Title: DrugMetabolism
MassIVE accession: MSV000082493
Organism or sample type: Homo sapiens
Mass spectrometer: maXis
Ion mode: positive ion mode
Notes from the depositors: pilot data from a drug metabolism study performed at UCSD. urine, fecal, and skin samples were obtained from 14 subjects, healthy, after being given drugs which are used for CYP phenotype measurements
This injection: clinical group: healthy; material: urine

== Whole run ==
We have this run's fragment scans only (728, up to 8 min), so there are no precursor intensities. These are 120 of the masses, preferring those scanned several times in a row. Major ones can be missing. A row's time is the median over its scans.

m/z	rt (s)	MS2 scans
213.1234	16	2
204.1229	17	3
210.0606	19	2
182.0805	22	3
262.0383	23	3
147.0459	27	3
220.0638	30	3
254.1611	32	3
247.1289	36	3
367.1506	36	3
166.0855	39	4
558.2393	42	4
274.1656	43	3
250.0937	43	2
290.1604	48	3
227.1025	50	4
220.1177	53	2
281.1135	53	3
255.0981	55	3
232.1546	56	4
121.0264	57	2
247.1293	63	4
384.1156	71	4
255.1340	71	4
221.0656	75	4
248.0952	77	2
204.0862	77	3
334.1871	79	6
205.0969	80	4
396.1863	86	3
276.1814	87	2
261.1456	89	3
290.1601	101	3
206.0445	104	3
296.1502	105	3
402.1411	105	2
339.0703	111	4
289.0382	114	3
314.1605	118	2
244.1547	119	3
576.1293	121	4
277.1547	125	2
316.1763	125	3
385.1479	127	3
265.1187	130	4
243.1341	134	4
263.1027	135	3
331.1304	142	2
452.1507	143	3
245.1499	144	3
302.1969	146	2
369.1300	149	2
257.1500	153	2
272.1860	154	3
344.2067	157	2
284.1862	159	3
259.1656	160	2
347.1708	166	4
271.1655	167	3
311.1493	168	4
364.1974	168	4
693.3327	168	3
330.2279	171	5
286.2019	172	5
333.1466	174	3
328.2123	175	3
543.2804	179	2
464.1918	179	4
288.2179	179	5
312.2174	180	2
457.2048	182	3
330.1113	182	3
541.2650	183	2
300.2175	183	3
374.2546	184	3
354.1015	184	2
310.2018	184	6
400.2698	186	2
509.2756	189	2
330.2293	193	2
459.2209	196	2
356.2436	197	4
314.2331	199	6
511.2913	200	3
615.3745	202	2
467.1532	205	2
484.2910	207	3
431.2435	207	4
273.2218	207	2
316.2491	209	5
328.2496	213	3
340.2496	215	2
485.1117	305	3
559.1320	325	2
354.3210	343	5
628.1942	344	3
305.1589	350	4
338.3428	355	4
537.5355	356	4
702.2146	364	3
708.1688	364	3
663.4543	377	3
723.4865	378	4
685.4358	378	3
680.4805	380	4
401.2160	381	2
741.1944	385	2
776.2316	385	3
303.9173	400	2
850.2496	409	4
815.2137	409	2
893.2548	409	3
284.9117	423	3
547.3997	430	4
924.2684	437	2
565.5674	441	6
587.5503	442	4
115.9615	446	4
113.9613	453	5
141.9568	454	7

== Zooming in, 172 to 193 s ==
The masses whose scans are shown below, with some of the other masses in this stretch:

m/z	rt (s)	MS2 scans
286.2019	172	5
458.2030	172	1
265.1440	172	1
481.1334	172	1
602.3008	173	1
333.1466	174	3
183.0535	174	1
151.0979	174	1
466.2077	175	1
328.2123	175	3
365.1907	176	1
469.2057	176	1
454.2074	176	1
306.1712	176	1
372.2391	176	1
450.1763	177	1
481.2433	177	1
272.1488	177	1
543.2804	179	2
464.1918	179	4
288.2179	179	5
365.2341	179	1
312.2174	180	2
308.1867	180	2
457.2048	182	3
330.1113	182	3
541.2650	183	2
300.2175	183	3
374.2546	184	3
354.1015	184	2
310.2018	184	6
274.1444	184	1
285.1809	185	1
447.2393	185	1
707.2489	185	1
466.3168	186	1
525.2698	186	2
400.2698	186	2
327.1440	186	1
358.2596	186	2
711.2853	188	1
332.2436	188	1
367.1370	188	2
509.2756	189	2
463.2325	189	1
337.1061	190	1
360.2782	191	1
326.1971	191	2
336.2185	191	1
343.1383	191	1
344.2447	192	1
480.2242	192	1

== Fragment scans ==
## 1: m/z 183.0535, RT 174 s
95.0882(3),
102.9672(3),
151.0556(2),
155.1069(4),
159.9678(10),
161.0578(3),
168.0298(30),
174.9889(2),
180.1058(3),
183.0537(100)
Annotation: Likely inorganic or metal-containing ion. A better scan would help confirm this. Estimated probability 0.77.

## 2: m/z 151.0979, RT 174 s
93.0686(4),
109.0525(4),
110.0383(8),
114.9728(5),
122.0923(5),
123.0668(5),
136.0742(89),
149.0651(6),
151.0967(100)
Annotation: Best ion formula, uncertain: C6H15O4+. A better scan would help confirm this.

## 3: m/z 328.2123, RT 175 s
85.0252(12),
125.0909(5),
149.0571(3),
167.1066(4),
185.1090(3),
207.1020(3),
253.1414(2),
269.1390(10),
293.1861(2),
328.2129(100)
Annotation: Best ion formula, uncertain: C17H30NO5+. A better scan would help confirm this.

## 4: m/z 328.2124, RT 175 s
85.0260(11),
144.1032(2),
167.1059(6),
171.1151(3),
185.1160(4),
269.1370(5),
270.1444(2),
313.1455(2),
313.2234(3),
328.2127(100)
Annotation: Composition C17H30NO5+; not identified further.

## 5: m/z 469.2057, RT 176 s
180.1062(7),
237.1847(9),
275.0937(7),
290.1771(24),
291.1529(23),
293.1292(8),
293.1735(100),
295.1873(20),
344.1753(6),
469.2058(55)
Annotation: Best ion formula, uncertain: C21H34NaO10+. A better scan would help confirm this. Estimated probability 0.72.
Fragment ions:
  237.1847 C15H25O2+
  275.0937 C8H19O10+
  291.1529 C15H24NaO4+
  293.1735 C17H25O4+

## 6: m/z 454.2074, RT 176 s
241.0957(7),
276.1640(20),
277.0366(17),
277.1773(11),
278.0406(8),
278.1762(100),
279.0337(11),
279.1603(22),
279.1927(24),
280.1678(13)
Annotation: Composition C22H32NO9+; not identified further. A better scan would help confirm this.

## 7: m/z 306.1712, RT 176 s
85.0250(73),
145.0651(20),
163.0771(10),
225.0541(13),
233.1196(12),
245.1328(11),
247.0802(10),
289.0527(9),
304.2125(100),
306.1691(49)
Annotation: Composition C17H24NO4+; not identified further. A better scan would help confirm this. Much of the strong signal is not assigned to this ion.

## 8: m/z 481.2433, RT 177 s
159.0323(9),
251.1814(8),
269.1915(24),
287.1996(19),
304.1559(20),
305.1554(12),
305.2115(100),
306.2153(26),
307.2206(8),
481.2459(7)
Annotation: Mass differences fit C6H8O6 to 305.2115.

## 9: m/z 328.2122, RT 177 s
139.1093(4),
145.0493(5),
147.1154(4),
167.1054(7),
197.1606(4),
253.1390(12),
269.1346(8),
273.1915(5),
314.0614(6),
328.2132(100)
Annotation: Best ion formula, uncertain: C17H30NO5+. A better scan would help confirm this.

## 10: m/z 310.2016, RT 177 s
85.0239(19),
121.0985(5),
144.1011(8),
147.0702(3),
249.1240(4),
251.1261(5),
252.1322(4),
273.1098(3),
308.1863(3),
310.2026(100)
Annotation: Composition C17H28NO4+; not identified further.

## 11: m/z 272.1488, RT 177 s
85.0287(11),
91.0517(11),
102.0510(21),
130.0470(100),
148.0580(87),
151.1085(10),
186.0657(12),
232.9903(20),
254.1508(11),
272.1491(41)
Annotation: Best ion formula, uncertain: C13H22NO5+.

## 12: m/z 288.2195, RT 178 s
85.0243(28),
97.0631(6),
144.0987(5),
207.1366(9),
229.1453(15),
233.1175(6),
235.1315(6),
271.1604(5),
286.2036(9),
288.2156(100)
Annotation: Composition C15H30NO4+; not identified further. A better scan would help confirm this.

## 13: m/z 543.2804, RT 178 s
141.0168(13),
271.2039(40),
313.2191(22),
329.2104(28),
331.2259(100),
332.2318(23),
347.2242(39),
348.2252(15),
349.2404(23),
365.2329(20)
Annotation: Likely formula C27H42O11 ([M+H]+, ion C27H43O11+). Estimated probability 0.87. Class: Steroids and steroid derivatives.
Ranked candidates for C27H42O11 [M+H]+:
  CC12CCC(OC3OC(C(=O)O)C(O)C(O)C3O)CC1CCC1C2C(=O)CC2(C)C1CCC2(O)C(O)CO, p=0.15
  Cortolone-3-glucuronide, CC12CC(OC3OC(C(=O)O)C(O)C(O)C3O)CCC1CCC1C2C(=O)CC2(C)C1CCC2(O)C(O)CO, p=0.10
  CC12CCC(O)CC1CCC1C2C(O)CC2(C)C1CCC2(O)C(=O)COC1OC(C(=O)O)C(O)C(O)C1O, p=0.04
  none of these, p=0.71
Fragment ions:
  141.0168 C6H5O4+
  271.2039 C19H27O+
  329.2104 C21H29O3+
  331.2259 C21H31O3+
  365.2329 C21H33O5+

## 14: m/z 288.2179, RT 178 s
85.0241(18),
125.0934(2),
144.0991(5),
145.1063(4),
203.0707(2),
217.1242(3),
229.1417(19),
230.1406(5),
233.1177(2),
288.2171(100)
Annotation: Composition C15H30NO4+; not identified further.

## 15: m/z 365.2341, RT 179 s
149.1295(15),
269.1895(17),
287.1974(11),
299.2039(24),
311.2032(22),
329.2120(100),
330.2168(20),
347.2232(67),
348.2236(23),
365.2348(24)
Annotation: Likely formula C21H32O5 ([M+H]+, ion C21H33O5+). Estimated probability 0.72.
Ranked candidates for C21H32O5 [M+H]+:
  Tetrahydrocortisone, CC12CCC(O)CC1CCC1C2C(=O)CC2(C)C1CCC2(O)C(=O)CO, p=0.26
  18-Hydroxy-11-dehydrotetrahydrocorticosterone, CC12CCC(O)CC1CCC1C2C(=O)CC2(CO)C(C(=O)CO)CCC12, p=0.08
  5beta-dihydrocortisol, CC12CCC(=O)CC1CCC1C2C(O)CC2(C)C1CCC2(O)C(=O)CO, p=0.05
  none of these, p=0.61
Fragment ions:
  269.1895 C19H25O+
  287.1974 C19H27O2+ loss of C2H6O3
  329.2120 C21H29O3+ loss of 2 H2O

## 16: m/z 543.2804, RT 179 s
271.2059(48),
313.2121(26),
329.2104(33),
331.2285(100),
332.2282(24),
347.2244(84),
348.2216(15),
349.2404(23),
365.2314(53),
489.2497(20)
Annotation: Best ion formula, uncertain: C27H43O11+. A better scan would help confirm this.

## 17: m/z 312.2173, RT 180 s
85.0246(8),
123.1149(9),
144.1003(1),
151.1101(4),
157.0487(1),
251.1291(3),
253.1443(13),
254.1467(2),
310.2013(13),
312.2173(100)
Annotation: Best ion formula, uncertain: C17H30NO4+.

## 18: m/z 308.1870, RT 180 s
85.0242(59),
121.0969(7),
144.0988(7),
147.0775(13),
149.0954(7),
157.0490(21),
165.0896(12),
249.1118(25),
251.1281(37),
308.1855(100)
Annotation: Composition C17H26NO4+; not identified further.

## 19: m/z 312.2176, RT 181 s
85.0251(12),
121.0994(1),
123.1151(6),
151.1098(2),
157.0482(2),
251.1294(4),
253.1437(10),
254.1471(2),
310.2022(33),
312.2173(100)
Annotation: Best ion formula, uncertain: C17H30NO4+.

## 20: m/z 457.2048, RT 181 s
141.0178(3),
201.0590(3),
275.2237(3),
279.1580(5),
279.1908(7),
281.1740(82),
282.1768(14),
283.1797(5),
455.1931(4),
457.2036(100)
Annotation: Likely metal adduct ion. Estimated probability 0.64.

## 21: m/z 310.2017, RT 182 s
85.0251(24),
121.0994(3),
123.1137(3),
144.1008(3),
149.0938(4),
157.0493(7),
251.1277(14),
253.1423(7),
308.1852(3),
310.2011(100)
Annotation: Composition C17H28NO4+; not identified further. Estimated probability 0.92. Class: Fatty Acyls.
Fragment ions:
  121.0994 C9H13+
  144.1008 C7H14NO2+
  149.0938 C10H13O+
  157.0493 C7H9O4+
  251.1277 C14H19O4+ loss of C3H9N
  253.1423 C14H21O4+ loss of C3H7N
  310.2011 C17H28NO4+ precursor

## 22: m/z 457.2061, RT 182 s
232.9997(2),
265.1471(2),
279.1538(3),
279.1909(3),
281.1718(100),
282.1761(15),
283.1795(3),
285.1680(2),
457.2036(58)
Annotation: Likely metal adduct ion. Estimated probability 0.64.

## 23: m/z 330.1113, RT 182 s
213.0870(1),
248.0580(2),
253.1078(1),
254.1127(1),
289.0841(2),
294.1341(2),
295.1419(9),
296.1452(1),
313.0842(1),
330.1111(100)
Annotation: Best ion formula, uncertain: C16H17ClN5O+. Estimated probability 0.63.
Fragment ions:
  248.0580 C12H11ClN3O+ loss of C4H6N2
  253.1078 C14H13N4O+ loss of C2H4ClN
  289.0841 C14H14ClN4O+ loss of C2H3N
  294.1341 C16H16N5O+ loss of HCl
  313.0842 C16H14ClN4O+ loss of NH3
  330.1111 C16H17ClN5O+ precursor

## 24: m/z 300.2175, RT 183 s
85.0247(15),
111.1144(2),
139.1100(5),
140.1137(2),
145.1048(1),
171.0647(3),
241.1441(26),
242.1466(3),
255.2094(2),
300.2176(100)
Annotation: Composition C16H30NO4+; not identified further. Estimated probability 0.97. Class: Fatty Acyls.
Fragment ions:
  111.1144 C8H15+
  139.1100 C9H15O+
  171.0647 C8H11O4+
  241.1441 C13H21O4+ loss of C3H9N
  300.2176 C16H30NO4+ precursor

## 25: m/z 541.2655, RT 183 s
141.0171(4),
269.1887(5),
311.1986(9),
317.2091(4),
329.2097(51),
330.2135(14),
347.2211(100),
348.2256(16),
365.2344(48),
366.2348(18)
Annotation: [M+H]+ of C27H40O11; a weak lead is CC12CCC(OC3OC(C(=O)O)C(O)C(O)C3O)CC1CCC1C2C(=O)CC2(C)C1CCC2(O)C(=O)CO or something close to it. Estimated probability 0.50. Class: Steroids and steroid derivatives.
Ranked candidates for C27H40O11 [M+H]+:
  CC12CCC(OC3OC(C(=O)O)C(O)C(O)C3O)CC1CCC1C2C(=O)CC2(C)C1CCC2(O)C(=O)CO, p=0.39
  CC12CCC(O)CC1CCC1C2C(=O)CC2(C)C1CCC2(O)C(=O)COC1OC(C(=O)O)C(O)C(O)C1O, p=0.25
  none of these, p=0.36
Fragment ions:
  141.0171 C6H5O4+
  269.1887 C19H25O+
  311.1986 C21H27O2+
  329.2097 C21H29O3+
  347.2211 C21H31O4+

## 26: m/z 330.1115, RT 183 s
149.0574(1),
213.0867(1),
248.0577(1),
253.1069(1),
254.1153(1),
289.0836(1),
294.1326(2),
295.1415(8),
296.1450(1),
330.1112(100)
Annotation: Best ion formula, uncertain: C16H17ClN5O+. Estimated probability 0.63.
Fragment ions:
  149.0574 C4H10ClN4+
  248.0577 C12H11ClN3O+ loss of C4H6N2
  253.1069 C14H13N4O+ loss of C2H4ClN
  289.0836 C14H14ClN4O+ loss of C2H3N
  294.1326 C16H16N5O+ loss of HCl
  330.1112 C16H17ClN5O+ precursor

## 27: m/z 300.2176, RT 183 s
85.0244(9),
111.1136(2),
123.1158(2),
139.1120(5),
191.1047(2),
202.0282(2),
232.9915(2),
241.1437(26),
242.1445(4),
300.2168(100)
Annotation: Best ion formula, uncertain: C16H30NO4+. Estimated probability 0.64. Class: Fatty Acyls.
Fragment ions:
  123.1158 C9H15+
  139.1120 C9H15O+
  241.1437 C13H21O4+ loss of C3H9N
  300.2168 C16H30NO4+ precursor

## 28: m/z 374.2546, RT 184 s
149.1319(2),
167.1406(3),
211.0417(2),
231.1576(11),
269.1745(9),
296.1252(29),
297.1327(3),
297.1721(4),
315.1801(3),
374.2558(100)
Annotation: Mass differences fit C3H9N to 315.1801. Small ions: 149.1319 C11H17+.

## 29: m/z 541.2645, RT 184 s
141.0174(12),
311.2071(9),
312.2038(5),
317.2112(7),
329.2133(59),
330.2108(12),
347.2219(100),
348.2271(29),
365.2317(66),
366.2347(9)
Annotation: Likely formula C27H40O11 ([M+H]+, ion C27H41O11+). Estimated probability 0.95. Class: Steroids and steroid derivatives.
Ranked candidates for C27H40O11 [M+H]+:
  CC12CCC(OC3OC(C(=O)O)C(O)C(O)C3O)CC1CCC1C2C(=O)CC2(C)C1CCC2(O)C(=O)CO, p=0.39
  CC12CCC(O)CC1CCC1C2C(=O)CC2(C)C1CCC2(O)C(=O)COC1OC(C(=O)O)C(O)C(O)C1O, p=0.25
  none of these, p=0.36
Fragment ions:
  141.0174 C6H5O4+
  311.2071 C14H31O7+
  317.2112 C20H29O3+
  347.2219 C21H31O4+
  365.2317 C21H33O5+

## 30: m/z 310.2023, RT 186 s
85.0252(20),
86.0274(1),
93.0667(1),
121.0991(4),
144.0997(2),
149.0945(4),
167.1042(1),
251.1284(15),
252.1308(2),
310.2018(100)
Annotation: Composition C17H28NO4+; not identified further. Estimated probability 1.00. Class: Fatty Acyls.
Fragment ions:
  121.0991 C9H13+
  144.0997 C7H14NO2+
  149.0945 C10H13O+
  167.1042 C10H15O2+
  251.1284 C14H19O4+ loss of C3H9N
  310.2018 C17H28NO4+ precursor

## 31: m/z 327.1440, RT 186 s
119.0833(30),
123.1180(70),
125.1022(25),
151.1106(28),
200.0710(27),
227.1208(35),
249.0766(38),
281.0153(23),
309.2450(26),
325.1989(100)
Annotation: Mass differences fit C6H8O6 to 151.1106.

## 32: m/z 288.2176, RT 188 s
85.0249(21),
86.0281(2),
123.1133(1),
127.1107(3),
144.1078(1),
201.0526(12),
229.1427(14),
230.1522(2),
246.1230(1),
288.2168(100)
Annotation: Composition C15H30NO4+; not identified further.

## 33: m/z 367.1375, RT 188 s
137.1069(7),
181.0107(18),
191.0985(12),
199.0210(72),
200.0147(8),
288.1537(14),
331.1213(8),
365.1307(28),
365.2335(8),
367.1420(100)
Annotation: Small ions: 137.1069 C8H13N2+.

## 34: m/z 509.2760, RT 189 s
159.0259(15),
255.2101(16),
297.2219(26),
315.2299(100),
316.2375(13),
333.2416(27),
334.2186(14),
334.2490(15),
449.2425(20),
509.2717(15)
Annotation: Best ion formula, uncertain: C27H41O9+. Estimated probability 0.58.
Fragment ions:
  159.0259 C6H7O5+
  255.2101 C19H27+
  297.2219 C21H29O+
  315.2299 C21H31O2+
  333.2416 C21H33O3+
  509.2717 C27H41O9+ precursor

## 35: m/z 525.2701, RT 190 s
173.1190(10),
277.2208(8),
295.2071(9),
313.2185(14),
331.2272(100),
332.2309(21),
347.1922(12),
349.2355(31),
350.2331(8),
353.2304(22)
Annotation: Best ion formula, uncertain: C27H41O10+. Estimated probability 0.59.
Fragment ions:
  295.2071 C14H31O6+
  331.2272 C21H31O3+
  349.2355 C21H33O4+
  353.2304 C20H33O5+

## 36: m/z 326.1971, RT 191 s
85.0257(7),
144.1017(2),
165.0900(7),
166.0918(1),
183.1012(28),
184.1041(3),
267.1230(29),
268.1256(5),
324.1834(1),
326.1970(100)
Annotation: Best ion formula, uncertain: C17H28NO5+. Estimated probability 0.88.
Fragment ions:
  144.1017 C7H14NO2+
  165.0900 C10H13O2+
  183.1012 C10H15O3+
  267.1230 C14H19O5+ loss of C3H9N
  326.1970 C17H28NO5+ precursor

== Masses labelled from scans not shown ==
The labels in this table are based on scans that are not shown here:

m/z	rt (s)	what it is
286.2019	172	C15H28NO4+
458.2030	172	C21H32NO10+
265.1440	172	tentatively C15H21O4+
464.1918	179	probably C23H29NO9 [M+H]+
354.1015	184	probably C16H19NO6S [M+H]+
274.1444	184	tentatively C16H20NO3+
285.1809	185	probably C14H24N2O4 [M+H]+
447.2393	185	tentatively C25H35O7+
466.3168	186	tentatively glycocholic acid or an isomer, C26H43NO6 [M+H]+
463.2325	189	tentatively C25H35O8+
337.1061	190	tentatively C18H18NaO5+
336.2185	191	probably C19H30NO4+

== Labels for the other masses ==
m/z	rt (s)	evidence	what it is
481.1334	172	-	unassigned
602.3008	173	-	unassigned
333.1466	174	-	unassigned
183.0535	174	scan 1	probably an inorganic or metal-containing ion
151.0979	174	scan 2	tentatively C6H15O4+
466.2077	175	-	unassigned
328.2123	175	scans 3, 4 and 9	tentatively C17H30NO5+
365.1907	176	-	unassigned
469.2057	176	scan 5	tentatively C21H34NaO10+
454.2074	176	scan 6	probably C22H32NO9+
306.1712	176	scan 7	probably C17H24NO4+ (the spectrum may be mixed)
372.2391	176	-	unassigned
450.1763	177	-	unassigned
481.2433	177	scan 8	unassigned
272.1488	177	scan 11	tentatively C13H22NO5+
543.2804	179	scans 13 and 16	probably C27H42O11 [M+H]+
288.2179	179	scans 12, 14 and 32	probably C15H30NO4+
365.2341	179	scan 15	probably C21H32O5 [M+H]+
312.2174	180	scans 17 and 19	tentatively C17H30NO4+
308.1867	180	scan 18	probably C17H26NO4+
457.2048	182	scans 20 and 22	probably a metal adduct ion
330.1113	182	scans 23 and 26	tentatively C16H17ClN5O+
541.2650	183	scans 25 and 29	tentatively CC12CCC(OC3OC(C(=O)O)C(O)C(O)C3O)CC1CCC1C2C(=O)CC2(C)C1CCC2(O)C(=O)CO or an isomer, C27H40O11 [M+H]+
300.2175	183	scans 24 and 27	C16H30NO4+
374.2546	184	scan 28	unassigned
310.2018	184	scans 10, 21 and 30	probably C17H28NO4+
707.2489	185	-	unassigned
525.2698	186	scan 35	tentatively C27H41O10+
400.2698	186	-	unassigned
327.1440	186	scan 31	unassigned
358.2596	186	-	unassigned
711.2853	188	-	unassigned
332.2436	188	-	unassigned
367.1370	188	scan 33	unassigned
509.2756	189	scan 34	tentatively C27H41O9+
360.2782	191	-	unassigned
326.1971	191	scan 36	tentatively C17H28NO5+
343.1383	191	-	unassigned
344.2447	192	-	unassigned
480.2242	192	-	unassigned